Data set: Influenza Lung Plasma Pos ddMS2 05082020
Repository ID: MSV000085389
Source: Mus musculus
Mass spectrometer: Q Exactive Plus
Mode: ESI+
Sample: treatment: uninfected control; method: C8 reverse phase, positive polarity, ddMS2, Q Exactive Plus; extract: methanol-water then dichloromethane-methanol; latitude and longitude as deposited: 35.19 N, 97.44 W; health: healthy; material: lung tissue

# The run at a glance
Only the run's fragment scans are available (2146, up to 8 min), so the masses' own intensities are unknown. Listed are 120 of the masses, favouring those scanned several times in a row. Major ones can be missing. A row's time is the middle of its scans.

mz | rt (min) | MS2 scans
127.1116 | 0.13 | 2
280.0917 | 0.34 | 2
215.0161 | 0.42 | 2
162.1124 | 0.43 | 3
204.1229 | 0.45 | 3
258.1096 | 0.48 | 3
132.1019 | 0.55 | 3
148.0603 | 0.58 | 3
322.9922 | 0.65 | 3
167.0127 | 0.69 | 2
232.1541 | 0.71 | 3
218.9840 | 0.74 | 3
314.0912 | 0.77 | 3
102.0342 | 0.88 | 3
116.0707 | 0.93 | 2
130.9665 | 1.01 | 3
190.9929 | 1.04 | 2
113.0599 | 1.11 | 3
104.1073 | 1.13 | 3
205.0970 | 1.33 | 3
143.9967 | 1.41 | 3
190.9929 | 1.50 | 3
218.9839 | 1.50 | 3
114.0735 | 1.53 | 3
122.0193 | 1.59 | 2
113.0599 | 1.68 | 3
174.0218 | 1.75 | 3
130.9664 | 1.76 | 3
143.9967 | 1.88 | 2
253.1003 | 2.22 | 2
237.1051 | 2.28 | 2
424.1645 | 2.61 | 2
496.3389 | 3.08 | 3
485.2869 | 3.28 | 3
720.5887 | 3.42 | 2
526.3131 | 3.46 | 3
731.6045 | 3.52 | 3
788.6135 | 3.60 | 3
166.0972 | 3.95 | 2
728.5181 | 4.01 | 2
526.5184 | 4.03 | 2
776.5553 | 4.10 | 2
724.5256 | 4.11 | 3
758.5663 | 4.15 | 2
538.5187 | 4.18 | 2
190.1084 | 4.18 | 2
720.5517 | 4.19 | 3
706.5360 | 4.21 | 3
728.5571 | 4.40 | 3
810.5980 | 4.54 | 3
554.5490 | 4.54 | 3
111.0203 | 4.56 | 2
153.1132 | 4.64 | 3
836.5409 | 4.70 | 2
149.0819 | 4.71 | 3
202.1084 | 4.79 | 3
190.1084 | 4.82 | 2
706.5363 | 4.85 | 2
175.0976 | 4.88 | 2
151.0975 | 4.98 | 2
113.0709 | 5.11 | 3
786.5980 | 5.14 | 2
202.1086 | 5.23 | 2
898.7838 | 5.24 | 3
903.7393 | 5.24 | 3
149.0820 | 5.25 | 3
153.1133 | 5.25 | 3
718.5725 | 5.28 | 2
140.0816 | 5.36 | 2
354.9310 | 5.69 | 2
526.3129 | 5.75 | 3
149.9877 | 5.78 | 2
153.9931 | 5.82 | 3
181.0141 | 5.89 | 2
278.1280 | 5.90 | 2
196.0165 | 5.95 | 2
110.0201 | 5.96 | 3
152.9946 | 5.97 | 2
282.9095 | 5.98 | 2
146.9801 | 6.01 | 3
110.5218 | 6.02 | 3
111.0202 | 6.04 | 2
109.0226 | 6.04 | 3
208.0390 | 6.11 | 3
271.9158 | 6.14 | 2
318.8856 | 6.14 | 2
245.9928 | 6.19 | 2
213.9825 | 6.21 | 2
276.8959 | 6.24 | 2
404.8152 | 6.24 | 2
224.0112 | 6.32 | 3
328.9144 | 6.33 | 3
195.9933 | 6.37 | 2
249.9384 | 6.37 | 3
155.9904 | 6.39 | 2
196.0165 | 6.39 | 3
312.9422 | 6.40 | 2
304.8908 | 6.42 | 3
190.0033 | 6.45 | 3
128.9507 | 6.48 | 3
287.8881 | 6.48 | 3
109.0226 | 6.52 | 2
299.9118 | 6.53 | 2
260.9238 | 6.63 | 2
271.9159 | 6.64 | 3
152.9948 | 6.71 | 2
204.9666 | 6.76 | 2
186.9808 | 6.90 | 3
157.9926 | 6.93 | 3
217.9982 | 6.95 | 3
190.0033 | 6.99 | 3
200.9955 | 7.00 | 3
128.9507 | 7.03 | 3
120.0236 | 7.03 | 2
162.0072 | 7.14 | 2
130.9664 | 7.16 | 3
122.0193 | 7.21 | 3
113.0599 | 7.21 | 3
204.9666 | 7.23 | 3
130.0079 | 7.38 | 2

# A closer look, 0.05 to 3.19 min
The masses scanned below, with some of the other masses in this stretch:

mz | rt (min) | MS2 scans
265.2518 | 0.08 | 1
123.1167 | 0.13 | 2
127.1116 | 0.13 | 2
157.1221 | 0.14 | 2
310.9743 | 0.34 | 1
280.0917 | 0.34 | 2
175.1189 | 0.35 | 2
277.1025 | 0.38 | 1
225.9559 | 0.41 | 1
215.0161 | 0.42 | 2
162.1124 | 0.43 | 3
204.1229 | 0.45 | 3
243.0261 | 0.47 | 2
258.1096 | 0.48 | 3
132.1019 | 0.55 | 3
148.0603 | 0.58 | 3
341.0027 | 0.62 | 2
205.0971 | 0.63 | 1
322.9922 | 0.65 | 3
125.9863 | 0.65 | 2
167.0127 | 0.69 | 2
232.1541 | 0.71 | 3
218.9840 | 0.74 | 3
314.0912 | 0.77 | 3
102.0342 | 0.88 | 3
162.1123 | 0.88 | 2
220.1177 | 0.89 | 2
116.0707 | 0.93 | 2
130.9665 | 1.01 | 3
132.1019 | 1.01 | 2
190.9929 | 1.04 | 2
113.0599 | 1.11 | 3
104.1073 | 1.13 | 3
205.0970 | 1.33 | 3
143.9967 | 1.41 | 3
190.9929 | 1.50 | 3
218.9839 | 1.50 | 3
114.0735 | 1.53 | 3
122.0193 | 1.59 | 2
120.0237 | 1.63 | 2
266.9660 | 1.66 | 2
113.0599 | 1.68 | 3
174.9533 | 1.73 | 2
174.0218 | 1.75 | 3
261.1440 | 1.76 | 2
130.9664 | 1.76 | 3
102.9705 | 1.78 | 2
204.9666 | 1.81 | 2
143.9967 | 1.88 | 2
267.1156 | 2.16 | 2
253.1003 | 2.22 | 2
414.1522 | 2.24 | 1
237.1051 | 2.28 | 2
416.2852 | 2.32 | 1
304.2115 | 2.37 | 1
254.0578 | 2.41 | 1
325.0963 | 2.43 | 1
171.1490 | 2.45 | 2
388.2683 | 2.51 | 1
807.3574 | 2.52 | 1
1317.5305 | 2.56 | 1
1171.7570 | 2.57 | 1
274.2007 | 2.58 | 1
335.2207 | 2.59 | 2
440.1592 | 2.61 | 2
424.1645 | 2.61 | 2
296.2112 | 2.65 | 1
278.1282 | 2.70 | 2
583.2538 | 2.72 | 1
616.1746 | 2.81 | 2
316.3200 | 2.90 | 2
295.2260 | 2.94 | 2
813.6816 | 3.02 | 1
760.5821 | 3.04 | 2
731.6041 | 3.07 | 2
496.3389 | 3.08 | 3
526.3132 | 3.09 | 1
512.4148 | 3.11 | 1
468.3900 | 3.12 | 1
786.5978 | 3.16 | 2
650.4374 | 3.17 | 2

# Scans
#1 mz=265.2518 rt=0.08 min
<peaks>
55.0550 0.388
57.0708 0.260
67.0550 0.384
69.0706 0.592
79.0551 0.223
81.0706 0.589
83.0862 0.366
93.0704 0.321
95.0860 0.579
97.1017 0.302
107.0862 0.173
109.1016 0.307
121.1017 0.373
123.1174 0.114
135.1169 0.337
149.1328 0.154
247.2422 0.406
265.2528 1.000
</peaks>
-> [M+H-H2O]+ of FA 18:1, C18H34O2; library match, given at the level the spectrum supports. Compound class: fatty acid.
Peaks: 55.0550 C4H7+ | 57.0708 C4H9+ | 67.0550 C5H7+ | 69.0706 C5H9+ | 79.0551 C6H7+ | 81.0706 C6H9+ | 83.0862 C6H11+ | 93.0704 C7H9+ | 95.0860 C7H11+ | 97.1017 C7H13+ | 107.0862 C8H11+ | 109.1016 C8H13+ | 121.1017 C9H13+ | 123.1174 C9H15+ | 135.1169 C10H15+ | 149.1328 C11H17+ | 247.2422 C18H31+ | 265.2528 C18H33O+ (precursor)

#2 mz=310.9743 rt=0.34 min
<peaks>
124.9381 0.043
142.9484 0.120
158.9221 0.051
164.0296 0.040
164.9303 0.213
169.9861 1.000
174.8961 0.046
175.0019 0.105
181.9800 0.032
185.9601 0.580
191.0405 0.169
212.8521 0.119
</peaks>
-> Reads as inorganic or metal-containing ion.

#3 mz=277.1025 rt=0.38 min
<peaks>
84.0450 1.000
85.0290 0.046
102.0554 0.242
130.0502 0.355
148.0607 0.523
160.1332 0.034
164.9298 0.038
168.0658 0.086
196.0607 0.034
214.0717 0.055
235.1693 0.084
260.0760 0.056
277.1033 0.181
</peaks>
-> Level 2: .gamma.-Glutamyl-L-glutamic Acid | C10H16N2O7 | [M+H]+ | NC(CCC(=O)NC(CCC(=O)O)C(=O)O)C(=O)O. Compound class: Carboxylic acids and derivatives.
Peaks: 84.0450 C4H6NO+ | 85.0290 C4H5O2+ | 102.0554 C4H8NO2+ (piece *CCC(N)C(=O)O) | 130.0502 C5H8NO3+ (piece *C(=O)CCC(N)C(=O)O) | 148.0607 C5H10NO4+ (piece *NC(CCC(=O)O)C(=O)O) | 168.0658 C8H10NO3+ | 196.0607 C9H10NO4+ | 214.0717 C9H12NO5+ | 277.1033 C10H17N2O7+ (precursor)

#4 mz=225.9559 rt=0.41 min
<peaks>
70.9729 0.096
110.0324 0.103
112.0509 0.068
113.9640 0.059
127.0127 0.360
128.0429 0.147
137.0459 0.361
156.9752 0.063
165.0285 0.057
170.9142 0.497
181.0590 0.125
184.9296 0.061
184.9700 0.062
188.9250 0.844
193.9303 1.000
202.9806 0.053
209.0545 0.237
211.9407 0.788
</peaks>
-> Precursor loses CH4O to 193.9303. Formula: undetermined. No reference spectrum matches.

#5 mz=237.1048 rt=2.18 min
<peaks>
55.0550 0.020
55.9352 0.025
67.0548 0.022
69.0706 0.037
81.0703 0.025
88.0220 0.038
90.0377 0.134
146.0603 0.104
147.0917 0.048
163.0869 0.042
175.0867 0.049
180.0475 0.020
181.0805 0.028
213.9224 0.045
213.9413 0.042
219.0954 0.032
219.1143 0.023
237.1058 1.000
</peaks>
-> Best ion formula, uncertain: C12H17N2OS+.
Peaks: 55.0550 C4H7+ | 67.0548 C5H7+ | 69.0706 C5H9+ | 81.0703 C6H9+ | 88.0220 C3H6NS+ | 90.0377 C3H8NS+ | 146.0603 C9H8NO+ | 147.0917 C9H11N2+ | 163.0869 C9H11N2O+ | 175.0867 C10H11N2O+ | 180.0475 C9H10NOS+ | 181.0805 C9H13N2S+ | 219.0954 C12H15N2S+ | 237.1058 C12H17N2OS+ (precursor)
Ranked candidates for C12H16N2OS [M+H]+: 4-(5,6-dihydro-4H-1,3-thiazin-2-ylamino)-3,5-dimethylphenol, Cc1cc(O)cc(C)c1NC1=NCCCS1 (0.39) | 3-(5,6-dihydro-4H-1,3-thiazin-2-ylamino)-2,4-dimethylphenol, Cc1ccc(O)c(C)c1NC1=NCCCS1 (0.04) | none of these (0.57)

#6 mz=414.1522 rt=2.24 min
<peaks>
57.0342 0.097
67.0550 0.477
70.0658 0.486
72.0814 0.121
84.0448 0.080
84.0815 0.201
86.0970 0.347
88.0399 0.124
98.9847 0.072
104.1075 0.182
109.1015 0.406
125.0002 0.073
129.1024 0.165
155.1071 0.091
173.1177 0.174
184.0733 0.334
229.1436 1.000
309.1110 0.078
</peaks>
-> By mass alone: 109.1015 C8H13+, 104.1075 C5H14NO+, 88.0399 C3H6NO2+, 86.0970 C5H12N+, 84.0815 C5H10N+, 84.0448 C4H6NO+, 72.0814 C4H10N+, 70.0658 C4H8N+, 67.0550 C5H7+, 57.0342 C3H5O+. Often a marker: 104.1075 (choline), 84.0815 (lysine or pipecolate immonium), 70.0658 (proline immonium); isomers are possible. Formula: undetermined. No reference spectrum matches.

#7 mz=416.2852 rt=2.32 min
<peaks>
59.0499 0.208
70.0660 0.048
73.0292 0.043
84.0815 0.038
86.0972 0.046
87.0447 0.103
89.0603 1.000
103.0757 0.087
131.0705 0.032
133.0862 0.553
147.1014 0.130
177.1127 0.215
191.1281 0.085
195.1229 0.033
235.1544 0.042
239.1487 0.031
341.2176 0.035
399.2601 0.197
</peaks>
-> C18H42NO9+; most likely C18H38O9 as [M+NH4]+. No structure assigned. Class: Organooxygen compounds.
Peaks: 59.0499 C3H7O+ | 73.0292 C3H5O2+ | 87.0447 C4H7O2+ | 89.0603 C4H9O2+ | 103.0757 C5H11O2+ | 133.0862 C6H13O3+ | 147.1014 C7H15O3+ | 177.1127 C8H17O4+ | 191.1281 C9H19O4+ | 399.2601 C18H39O9+
Ranked candidates for C18H38O9 [M+NH4]+: CC(O)COC(C)COCCOCCOCCOCCOCCOCCO (in silico) (0.13) | COCCOCCOCCOCCOCCOCCOCCOCCCO (0.05) | COCCOCCOCCOCCOCCOCCOCCOCCOC (0.05) | CC(CO)OCC(C)OCCOCCOCCOCCOCCOCCO (in silico) (0.03) | none of these (0.74)

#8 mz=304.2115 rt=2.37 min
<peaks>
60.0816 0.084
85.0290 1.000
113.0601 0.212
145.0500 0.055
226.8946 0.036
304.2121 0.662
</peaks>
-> [M+H]+ of CAR 8:0;O, C15H29NO5 (rule-based lipid annotation).
Peaks: 60.0816 C3H10N+ | 85.0290 C4H5O2+ | 113.0601 C6H9O2+ | 145.0500 C6H9O4+ | 304.2121 C15H30NO5+ (precursor)

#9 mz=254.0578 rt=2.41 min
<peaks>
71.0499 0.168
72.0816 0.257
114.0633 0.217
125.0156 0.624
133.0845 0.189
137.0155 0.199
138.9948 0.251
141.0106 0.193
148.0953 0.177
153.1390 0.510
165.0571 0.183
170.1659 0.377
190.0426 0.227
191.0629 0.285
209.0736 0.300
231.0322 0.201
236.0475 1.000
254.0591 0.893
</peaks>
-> Best ion formula, uncertain: C12H13ClNO3+.
Peaks: 71.0499 C4H7O+ | 72.0816 C4H10N+ | 125.0156 C7H6Cl+ | 137.0155 C8H6Cl+ | 138.9948 C7H4ClO+ | 141.0106 C7H6ClO+ | 165.0571 C12H7N+• | 190.0426 C11H9ClN+ | 236.0475 C12H11ClNO2+ | 254.0591 C12H13ClNO3+ (precursor)

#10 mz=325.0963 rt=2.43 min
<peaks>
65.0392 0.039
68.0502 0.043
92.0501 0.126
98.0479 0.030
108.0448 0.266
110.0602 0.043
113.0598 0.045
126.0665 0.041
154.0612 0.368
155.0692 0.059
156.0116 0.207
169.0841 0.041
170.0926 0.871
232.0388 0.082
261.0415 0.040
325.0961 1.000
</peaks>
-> C13H17N4O4S+; most likely C13H16N4O4S as [M+H]+. No structure assigned. Class: Benzene and substituted derivatives.
Peaks: 65.0392 C5H5+ | 68.0502 C4H6N+ | 92.0501 C6H6N+ | 108.0448 C6H6NO+ | 110.0602 C6H8NO+ | 113.0598 C6H9O2+ | 126.0665 C5H8N3O+ | 154.0612 C6H8N3O2+ | 156.0116 C6H6NO2S+ | 170.0926 C7H12N3O2+ | 232.0388 C7H10N3O4S+ | 325.0961 C13H17N4O4S+ (precursor)
Ranked candidates for C13H16N4O4S [M+H]+: COc1nc(C)nc(NS(=O)(=O)c2ccc(N)cc2)c1OC (in silico) (0.18) | COc1cc(N(C)S(=O)(=O)c2ccc(N)cc2)nc(OC)n1 (0.04) | none of these (0.78)

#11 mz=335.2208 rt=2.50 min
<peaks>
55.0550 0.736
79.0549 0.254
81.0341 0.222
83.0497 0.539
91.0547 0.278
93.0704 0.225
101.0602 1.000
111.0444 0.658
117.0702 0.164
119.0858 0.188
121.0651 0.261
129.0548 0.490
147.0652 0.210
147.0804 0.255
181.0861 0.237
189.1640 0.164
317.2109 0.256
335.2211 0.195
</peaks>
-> Level 3: related to the [M+H]+ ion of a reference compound, CCC=CCC(O)C=CC1C(O)CC2OC(=CCCCC(=O)O)CC21, with -O (-15.9949 Da). Likely C20H30O4, observed as [M+H]+. Most simply one oxygen fewer (a deoxy form), position undetermined. The formula is firmer than the structure.
Peaks: 55.0550 C4H7+ | 79.0549 C6H7+ | 83.0497 C5H7O+ | 91.0547 C7H7+ | 93.0704 C7H9+ | 101.0602 C5H9O2+ | 111.0444 C6H7O2+ | 117.0702 C9H9+ | 119.0858 C9H11+ | 121.0651 C8H9O+ | 129.0548 C6H9O3+ | 147.0652 C6H11O4+ | 147.0804 C10H11O+ | 181.0861 C10H13O3+ | 317.2109 C20H29O3+ | 335.2211 C20H31O4+ (precursor)

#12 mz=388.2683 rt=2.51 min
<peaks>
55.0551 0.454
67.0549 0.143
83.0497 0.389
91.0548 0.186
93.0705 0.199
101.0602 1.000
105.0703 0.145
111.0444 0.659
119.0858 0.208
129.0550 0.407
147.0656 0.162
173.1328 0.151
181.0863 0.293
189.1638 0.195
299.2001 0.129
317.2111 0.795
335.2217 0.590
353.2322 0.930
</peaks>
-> [M+NH4]+ of C20H34O6; best candidate, uncertain: 6-keto-PGF1a, CCCCCC(O)C=CC1C(O)CC(O)C1CC(=O)CCCCC(=O)O. Class: Fatty Acyls.
Peaks: 55.0551 C4H7+ | 67.0549 C5H7+ | 83.0497 C5H7O+ | 91.0548 C7H7+ | 93.0705 C7H9+ | 101.0602 C5H9O2+ | 105.0703 C8H9+ | 111.0444 C6H7O2+ | 119.0858 C9H11+ | 129.0550 C6H9O3+ | 147.0656 C6H11O4+ | 173.1328 C13H17+ | 181.0863 C10H13O3+ | 189.1638 C14H21+ | 317.2111 C20H29O3+ | 335.2217 C20H31O4+ | 353.2322 C20H33O5+
Ranked candidates for C20H34O6 [M+NH4]+: 6-keto-PGF1a, CCCCCC(O)C=CC1C(O)CC(O)C1CC(=O)CCCCC(=O)O (0.61) | CCCCCC(O)C=CC1C(O)CC2OC(C(O)CCCC(=O)O)CC21 (0.05) | CCCCCC=CCC(O)C=CC(O)C1CC(O)C(CCCC(=O)O)O1 (0.04) | none of these (0.30)

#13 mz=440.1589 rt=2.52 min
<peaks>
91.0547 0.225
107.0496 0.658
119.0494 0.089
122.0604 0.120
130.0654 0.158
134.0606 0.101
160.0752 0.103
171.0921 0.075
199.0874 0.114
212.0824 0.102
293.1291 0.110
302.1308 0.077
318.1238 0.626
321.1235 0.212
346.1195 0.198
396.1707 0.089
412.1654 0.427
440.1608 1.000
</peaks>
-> C26H22N3O4+; most likely C26H21N3O4 as [M+H]+. No structure assigned.
Peaks: 91.0547 C7H7+ | 107.0496 C7H7O+ | 119.0494 C8H7O+ | 122.0604 C7H8NO+ | 130.0654 C9H8N+ | 134.0606 C8H8NO+ | 171.0921 C11H11N2+ | 199.0874 C12H11N2O+ | 212.0824 C12H10N3O+ | 293.1291 C18H17N2O2+ | 302.1308 C19H16N3O+ | 318.1238 C19H16N3O2+ | 321.1235 C19H17N2O3+ | 346.1195 C20H16N3O3+ | 396.1707 C25H22N3O2+ | 412.1654 C25H22N3O3+ | 440.1608 C26H22N3O4+ (precursor)
Ranked candidates for C26H21N3O4 [M+H]+: Yellow compound, O=C1C(Cc2ccc(O)cc2)=NC2=C(Cc3ccccc3)N=C(c3ccc(O)cc3)C(O)N12 (0.49) | none of these (0.51)

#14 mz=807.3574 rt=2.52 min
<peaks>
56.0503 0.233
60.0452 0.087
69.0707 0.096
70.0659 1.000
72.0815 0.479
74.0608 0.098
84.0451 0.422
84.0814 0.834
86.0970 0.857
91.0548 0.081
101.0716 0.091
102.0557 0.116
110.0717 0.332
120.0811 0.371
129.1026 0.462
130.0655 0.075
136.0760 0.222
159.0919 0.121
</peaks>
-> By mass alone: 159.0919 C10H11N2+, 130.0655 C9H8N+, 120.0811 C8H10N+, 110.0717 C5H8N3+, 102.0557 C4H8NO2+, 101.0716 C4H9N2O+, 91.0548 C7H7+, 86.0970 C5H12N+, 84.0814 C5H10N+, 84.0451 C4H6NO+, 74.0608 C3H8NO+, 72.0815 C4H10N+, 70.0659 C4H8N+, 69.0707 C5H9+, 60.0452 C2H6NO+, 56.0503 C3H6N+. Often a marker: 120.0811 (phenylalanine immonium), 110.0717 (histidine immonium), 86.0970 (leucine or isoleucine immonium); isomers are possible. Formula: undetermined. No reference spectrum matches.

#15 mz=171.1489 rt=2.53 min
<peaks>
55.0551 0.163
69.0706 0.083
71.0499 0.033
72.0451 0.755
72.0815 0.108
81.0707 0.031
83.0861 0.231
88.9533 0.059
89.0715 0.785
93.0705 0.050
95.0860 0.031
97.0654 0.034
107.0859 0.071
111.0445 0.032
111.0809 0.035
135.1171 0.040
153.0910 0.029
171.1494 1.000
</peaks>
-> C9H19N2O+; most likely C9H18N2O as [M+H]+. No structure assigned.
Peaks: 55.0551 C4H7+ | 69.0706 C5H9+ | 71.0499 C4H7O+ | 72.0451 C3H6NO+ | 72.0815 C4H10N+ | 83.0861 C6H11+ | 89.0715 C3H9N2O+ | 93.0705 C7H9+ | 97.0654 C6H9O+ | 107.0859 C8H11+ | 111.0809 C7H11O+ | 171.1494 C9H19N2O+ (precursor)
Ranked candidates for C9H18N2O [M+H]+: 3-Cyclohexyl-1,1-dimethylurea, CN(C)C(=O)NC1CCCCC1 (0.40) | none of these (0.60)

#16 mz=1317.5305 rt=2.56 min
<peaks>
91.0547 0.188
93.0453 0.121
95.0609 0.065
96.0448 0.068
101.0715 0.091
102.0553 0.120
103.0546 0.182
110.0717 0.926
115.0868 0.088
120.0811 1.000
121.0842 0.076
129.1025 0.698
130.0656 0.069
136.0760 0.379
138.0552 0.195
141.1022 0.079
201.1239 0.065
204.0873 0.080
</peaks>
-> By mass alone: 130.0656 C9H8N+, 120.0811 C8H10N+, 115.0868 C5H11N2O+, 110.0717 C5H8N3+, 103.0546 C8H7+, 102.0553 C4H8NO2+, 101.0715 C4H9N2O+, 96.0448 C5H6NO+, 95.0609 C5H7N2+, 93.0453 C5H5N2+, 91.0547 C7H7+. Often a marker: 120.0811 (phenylalanine immonium), 110.0717 (histidine immonium), 91.0547 (benzyl or tropylium); isomers are possible. Formula: undetermined. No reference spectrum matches.

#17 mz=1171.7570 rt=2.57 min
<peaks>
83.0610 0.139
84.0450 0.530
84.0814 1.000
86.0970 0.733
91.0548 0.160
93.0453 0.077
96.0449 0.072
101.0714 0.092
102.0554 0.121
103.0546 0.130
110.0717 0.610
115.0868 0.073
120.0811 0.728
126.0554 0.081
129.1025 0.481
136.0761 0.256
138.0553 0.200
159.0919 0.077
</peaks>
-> By mass alone: 159.0919 C10H11N2+, 120.0811 C8H10N+, 115.0868 C5H11N2O+, 110.0717 C5H8N3+, 103.0546 C8H7+, 102.0554 C4H8NO2+, 101.0714 C4H9N2O+, 96.0449 C5H6NO+, 93.0453 C5H5N2+, 91.0548 C7H7+, 86.0970 C5H12N+, 84.0814 C5H10N+, 84.0450 C4H6NO+, 83.0610 C4H7N2+. Often a marker: 120.0811 (phenylalanine immonium), 110.0717 (histidine immonium), 91.0548 (benzyl or tropylium); isomers are possible. Formula: undetermined. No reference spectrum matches.

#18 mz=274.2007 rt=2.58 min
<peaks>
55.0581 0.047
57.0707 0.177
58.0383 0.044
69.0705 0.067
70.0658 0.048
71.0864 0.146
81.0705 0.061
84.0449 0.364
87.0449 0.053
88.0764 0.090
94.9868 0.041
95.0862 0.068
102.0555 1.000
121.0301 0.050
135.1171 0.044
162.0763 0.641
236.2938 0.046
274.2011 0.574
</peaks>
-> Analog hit: aminoadipic-acid-C9:0 | CCCCCCCCC(=O)NC(CCCC(=O)O)C(=O)O | [M+H]+ | delta -27.9949 | -CO. Likely C14H27NO4, observed as [M+H]+. The scaffold is a hypothesis.
Peaks: 57.0707 C4H9+ | 70.0658 C4H8N+ | 71.0864 C5H11+ | 81.0705 C6H9+ | 84.0449 C4H6NO+ | 88.0764 C4H10NO+ | 102.0555 C4H8NO2+ | 162.0763 C6H12NO4+ | 274.2011 C14H28NO4+ (precursor)

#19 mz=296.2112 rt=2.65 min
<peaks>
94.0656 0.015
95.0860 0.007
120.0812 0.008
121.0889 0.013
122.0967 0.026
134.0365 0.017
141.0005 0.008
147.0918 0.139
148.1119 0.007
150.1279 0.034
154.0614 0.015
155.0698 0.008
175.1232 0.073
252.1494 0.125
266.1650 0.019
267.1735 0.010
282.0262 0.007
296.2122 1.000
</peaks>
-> C19H26N3+; most likely C19H25N3 as [M+H]+. No structure assigned.
Peaks: 94.0656 C6H8N+ | 95.0860 C7H11+ | 120.0812 C8H10N+ | 122.0967 C8H12N+ | 147.0918 C9H11N2+ | 148.1119 C10H14N+ | 150.1279 C10H16N+ | 175.1232 C11H15N2+ | 252.1494 C16H18N3+ | 266.1650 C17H20N3+ | 296.2122 C19H26N3+ (precursor)
Ranked candidates for C19H25N3 [M+H]+: CCNc1ccc(C(=N)c2ccc(N(CC)CC)cc2)cc1 (in silico) (0.17) | CCN(CC)c1ccc(C(=N)c2ccc(N(C)C)cc2)cc1 (0.11) | none of these (0.72)

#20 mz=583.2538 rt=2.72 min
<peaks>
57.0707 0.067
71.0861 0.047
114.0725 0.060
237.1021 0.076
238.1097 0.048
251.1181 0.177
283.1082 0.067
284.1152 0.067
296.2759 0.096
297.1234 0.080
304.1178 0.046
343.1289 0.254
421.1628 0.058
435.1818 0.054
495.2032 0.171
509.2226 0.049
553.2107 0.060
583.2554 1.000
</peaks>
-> C33H35N4O6+; most likely C33H34N4O6 as [M+H]+. No structure assigned. Class: Tetrapyrroles and derivatives.
Peaks: 57.0707 C4H9+ | 71.0861 C5H11+ | 237.1021 C15H13N2O+ | 251.1181 C16H15N2O+ | 283.1082 C16H15N2O3+ | 284.1152 C13H18NO6+ | 297.1234 C17H17N2O3+ | 343.1289 C18H19N2O5+ | 421.1628 C23H23N3O5+• | 495.2032 C29H27N4O4+ | 553.2107 C31H29N4O6+ | 583.2554 C33H35N4O6+ (precursor)
Ranked candidates for C33H34N4O6 [M+H]+: C=CC1=C(C)C(C=c2[nH]c(=Cc3[nH]c(C=C4NC(=O)C(C)=C4CCC(=O)O)c(CCC(=O)O)c3C)c(C)c2C=C)=NC1=O (0.20) | C=CC1=C(C)C(=Cc2[nH]c(C=C3NC(=O)C(CCC(=O)O)=C3C)c(C)c2C=C)N=C1C=C1NC(=O)C(CCC(=O)O)=C1C (0.10) | C=CC1=C(C)C(=O)NC1=Cc1[nH]c(C=c2[nH]c(=CC3=NC(=O)C(C)=C3CCC(=O)O)c(CCC(=O)O)c2C)c(C=C)c1C (0.07) | none of these (0.63)

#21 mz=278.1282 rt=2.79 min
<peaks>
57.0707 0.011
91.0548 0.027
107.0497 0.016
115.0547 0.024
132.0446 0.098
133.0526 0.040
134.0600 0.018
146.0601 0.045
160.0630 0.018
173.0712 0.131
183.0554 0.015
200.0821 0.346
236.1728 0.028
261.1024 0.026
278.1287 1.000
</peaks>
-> [M+H]+ of C17H15N3O. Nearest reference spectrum Coelenteramine, Nc1ncc(-c2ccc(O)cc2)nc1Cc1ccccc1; the fit is partial, so an isomer is as likely. Belongs to Benzenoids > Phenols.
Peaks: 132.0446 C8H6NO+ | 146.0601 C9H8NO+ | 173.0712 C10H9N2O+ | 200.0821 C11H10N3O+ | 261.1024 C17H13N2O+ | 278.1287 C17H16N3O+ (precursor)

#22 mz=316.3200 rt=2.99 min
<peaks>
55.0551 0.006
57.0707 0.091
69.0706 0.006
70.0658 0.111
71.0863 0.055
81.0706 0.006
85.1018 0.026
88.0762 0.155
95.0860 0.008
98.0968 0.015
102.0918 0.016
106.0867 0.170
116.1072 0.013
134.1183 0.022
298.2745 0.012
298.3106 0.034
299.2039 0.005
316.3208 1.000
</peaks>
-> Ion formula C19H42NO2+; adduct and structure open.
Peaks: 57.0707 C4H9+ | 71.0863 C5H11+ | 85.1018 C6H13+ | 95.0860 C7H11+ | 298.3106 C19H40NO+ | 316.3208 C19H42NO2+ (precursor)

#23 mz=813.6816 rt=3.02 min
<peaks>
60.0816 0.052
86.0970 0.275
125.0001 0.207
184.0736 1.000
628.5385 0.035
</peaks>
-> Fragments are those of a sphingomyelin. Mass fits SM 42:2;O2, C47H93N2O6P, as [M+H]+. Only the total of carbons and double bonds is known.
Peaks: 60.0816 C3H10N+ | 86.0970 C5H12N+ | 125.0001 C2H6O4P+ | 184.0736 C5H15NO4P+

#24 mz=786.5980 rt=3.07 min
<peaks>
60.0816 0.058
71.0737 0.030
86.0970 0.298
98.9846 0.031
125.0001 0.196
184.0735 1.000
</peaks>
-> Fragments are those of a phosphatidylcholine. Mass fits PC 36:2, C44H84NO8P, as [M+H]+.
Peaks: 60.0816 C3H10N+ | 86.0970 C5H12N+ | 125.0001 C2H6O4P+ | 184.0735 C5H15NO4P+

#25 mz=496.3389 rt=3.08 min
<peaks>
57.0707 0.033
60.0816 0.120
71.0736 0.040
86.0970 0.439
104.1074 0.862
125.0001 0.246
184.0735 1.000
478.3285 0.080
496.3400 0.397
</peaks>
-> LPC 16:0, C24H50NO7P, [M+H]+; lysophosphatidylcholine by its class-specific fragments. Branching and the place of the chain on the backbone are not determined.
Peaks: 60.0816 C3H10N+ | 86.0970 C5H12N+ | 104.1074 C5H14NO+ | 125.0001 C2H6O4P+ | 184.0735 C5H15NO4P+ | 496.3400 C24H51NO7P+ (precursor)

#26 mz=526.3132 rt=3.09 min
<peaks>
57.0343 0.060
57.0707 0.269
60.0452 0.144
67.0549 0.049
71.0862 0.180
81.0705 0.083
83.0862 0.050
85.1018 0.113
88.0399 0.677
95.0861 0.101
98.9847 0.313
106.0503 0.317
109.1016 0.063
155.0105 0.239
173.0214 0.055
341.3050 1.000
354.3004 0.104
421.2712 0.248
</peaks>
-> [M+H]+ of LPS 18:0, C24H48NO9P.
Peaks: 57.0343 C3H5O+ | 57.0707 C4H9+ | 60.0452 C2H6NO+ | 67.0549 C5H7+ | 71.0862 C5H11+ | 81.0705 C6H9+ | 83.0862 C6H11+ | 85.1018 C6H13+ | 88.0399 C3H6NO2+ | 95.0861 C7H11+ | 98.9847 H4O4P+ | 106.0503 C3H8NO3+ | 109.1016 C8H13+ | 155.0105 C3H8O5P+ | 173.0214 C3H10O6P+ | 341.3050 C21H41O3+ | 354.3004 C21H40NO3+ | 421.2712 C21H42O6P+

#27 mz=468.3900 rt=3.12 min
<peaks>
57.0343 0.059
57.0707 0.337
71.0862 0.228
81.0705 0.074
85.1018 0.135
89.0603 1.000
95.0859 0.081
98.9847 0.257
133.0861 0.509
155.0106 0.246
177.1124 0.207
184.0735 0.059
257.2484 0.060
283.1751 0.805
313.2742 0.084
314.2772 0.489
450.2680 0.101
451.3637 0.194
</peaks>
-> C24H54NO7+; most likely C24H50O7 as [M+NH4]+. No structure assigned. Class: Organooxygen compounds.
Peaks: 57.0343 C3H5O+ | 57.0707 C4H9+ | 71.0862 C5H11+ | 81.0705 C6H9+ | 85.1018 C6H13+ | 95.0859 C7H11+ | 257.2484 C16H33O2+ | 283.1751 C12H27O7+ | 451.3637 C24H51O7+
Ranked candidates for C24H50O7 [M+NH4]+: Hexaethylene glycol monododecyl ether, CCCCCCCCCCCCOCCOCCOCCOCCOCCOCCO (0.46) | none of these (0.54)

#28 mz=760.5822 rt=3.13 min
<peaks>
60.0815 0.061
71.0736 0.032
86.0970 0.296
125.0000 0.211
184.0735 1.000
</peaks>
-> Lipid: PC 34:1 (C42H82NO8P, [M+H]+).
Peaks: 60.0815 C3H10N+ | 86.0970 C5H12N+ | 125.0000 C2H6O4P+ | 184.0735 C5H15NO4P+

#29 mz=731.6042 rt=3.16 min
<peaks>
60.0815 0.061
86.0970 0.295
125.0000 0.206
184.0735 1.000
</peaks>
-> Lipid: SM 36:1;O2 (C41H83N2O6P, [M+H]+).
Peaks: 60.0815 C3H10N+ | 86.0970 C5H12N+ | 125.0000 C2H6O4P+ | 184.0735 C5H15NO4P+

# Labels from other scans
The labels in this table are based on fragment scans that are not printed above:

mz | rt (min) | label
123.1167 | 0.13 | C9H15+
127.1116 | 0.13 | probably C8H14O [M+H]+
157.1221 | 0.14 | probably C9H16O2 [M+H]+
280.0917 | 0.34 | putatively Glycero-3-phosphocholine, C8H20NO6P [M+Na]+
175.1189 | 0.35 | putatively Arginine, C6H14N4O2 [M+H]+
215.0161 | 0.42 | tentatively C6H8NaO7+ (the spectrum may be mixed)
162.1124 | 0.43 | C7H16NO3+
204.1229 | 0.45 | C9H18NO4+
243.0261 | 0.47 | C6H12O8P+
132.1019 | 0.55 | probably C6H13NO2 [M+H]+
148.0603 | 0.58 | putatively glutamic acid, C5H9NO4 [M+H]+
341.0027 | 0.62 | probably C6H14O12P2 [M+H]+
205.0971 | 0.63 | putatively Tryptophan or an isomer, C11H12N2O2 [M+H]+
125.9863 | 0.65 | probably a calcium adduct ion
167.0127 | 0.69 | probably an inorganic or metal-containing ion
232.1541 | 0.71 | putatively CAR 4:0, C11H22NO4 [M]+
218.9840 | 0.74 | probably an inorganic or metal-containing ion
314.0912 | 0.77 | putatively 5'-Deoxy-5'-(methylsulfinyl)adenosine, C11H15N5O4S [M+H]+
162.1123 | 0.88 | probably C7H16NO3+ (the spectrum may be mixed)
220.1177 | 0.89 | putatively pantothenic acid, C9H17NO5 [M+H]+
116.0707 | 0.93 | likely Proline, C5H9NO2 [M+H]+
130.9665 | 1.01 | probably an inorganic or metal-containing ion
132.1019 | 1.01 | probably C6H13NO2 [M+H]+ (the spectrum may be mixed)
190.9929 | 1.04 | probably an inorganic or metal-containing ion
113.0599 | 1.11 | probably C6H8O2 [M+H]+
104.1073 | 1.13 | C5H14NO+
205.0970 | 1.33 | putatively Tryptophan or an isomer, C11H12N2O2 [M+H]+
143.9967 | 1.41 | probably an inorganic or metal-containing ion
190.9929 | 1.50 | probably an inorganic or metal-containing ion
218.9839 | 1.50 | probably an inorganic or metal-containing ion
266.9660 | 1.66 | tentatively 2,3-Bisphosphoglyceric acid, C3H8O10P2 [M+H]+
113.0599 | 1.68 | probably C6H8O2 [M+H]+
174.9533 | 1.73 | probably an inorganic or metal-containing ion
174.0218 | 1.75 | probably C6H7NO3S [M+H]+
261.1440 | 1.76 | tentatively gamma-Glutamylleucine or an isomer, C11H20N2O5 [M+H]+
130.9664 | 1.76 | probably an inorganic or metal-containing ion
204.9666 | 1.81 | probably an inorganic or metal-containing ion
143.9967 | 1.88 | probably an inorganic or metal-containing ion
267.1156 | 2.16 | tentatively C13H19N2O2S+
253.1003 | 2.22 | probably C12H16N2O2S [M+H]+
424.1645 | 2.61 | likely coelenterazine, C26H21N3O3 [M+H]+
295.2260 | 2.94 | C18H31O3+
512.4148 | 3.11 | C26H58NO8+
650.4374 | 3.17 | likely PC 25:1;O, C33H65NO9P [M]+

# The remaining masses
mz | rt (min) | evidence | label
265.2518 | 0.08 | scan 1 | putatively FA 18:1, C18H34O2 [M+H-H2O]+
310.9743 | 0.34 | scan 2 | probably an inorganic or metal-containing ion
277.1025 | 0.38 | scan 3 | putatively .gamma.-Glutamyl-L-glutamic Acid, C10H16N2O7 [M+H]+
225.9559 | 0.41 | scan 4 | no label
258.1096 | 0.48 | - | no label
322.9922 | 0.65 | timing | probably [M+H-H2O]+ of the molecule that gives 341.0027 (C6H14O12P2)
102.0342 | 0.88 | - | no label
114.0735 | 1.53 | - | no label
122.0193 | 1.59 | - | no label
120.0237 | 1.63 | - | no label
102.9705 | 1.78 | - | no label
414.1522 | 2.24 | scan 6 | no label
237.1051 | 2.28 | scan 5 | tentatively C12H17N2OS+
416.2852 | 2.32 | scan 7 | probably C18H38O9 [M+NH4]+
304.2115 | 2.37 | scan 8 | CAR 8:0;O, C15H29NO5 [M+H]+
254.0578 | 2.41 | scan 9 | tentatively C12H13ClNO3+
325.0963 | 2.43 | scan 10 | probably C13H16N4O4S [M+H]+
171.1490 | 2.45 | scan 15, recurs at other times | probably C9H18N2O [M+H]+ (perhaps background, or a peak's tail)
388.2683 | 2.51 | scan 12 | tentatively 6-keto-PGF1a, C20H34O6 [M+NH4]+
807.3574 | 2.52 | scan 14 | no label
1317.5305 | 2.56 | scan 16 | no label
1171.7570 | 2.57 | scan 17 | no label
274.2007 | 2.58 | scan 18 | probably C14H27NO4 [M+H]+
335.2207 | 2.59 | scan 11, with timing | probably [M+H-2H2O]+ of the molecule that gives 388.2683 (tentatively 6-keto-PGF1a)
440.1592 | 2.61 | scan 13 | probably C26H21N3O4 [M+H]+
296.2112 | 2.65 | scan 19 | probably C19H25N3 [M+H]+
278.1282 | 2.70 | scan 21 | tentatively Coelenteramine or an isomer, C17H15N3O [M+H]+
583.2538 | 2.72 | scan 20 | probably C33H34N4O6 [M+H]+
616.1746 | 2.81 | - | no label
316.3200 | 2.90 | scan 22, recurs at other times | C19H42NO2+ (perhaps background, or a peak's tail)
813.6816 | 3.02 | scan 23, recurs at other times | SM 42:2;O2, C47H93N2O6P [M+H]+ (perhaps background, or a peak's tail)
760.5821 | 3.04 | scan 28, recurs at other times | PC 34:1, C42H82NO8P [M+H]+ (perhaps background, or a peak's tail)
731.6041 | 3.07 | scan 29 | SM 36:1;O2, C41H83N2O6P [M+H]+
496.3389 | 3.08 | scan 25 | LPC 16:0, C24H50NO7P [M+H]+
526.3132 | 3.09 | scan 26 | LPS 18:0, C24H48NO9P [M+H]+
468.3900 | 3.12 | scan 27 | probably C24H50O7 [M+NH4]+
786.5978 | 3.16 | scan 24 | PC 36:2, C44H84NO8P [M+H]+

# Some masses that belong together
- At 0.62 min, 2 masses probably come from one molecule, C6H14O12P2: 341.0027 [M+H]+ and 322.9922 [M+H-H2O]+.
- At 2.51 min, 2 masses probably come from one molecule, tentatively 6-keto-PGF1a (C20H34O6): 388.2683 [M+NH4]+ and 335.2207 [M+H-2H2O]+.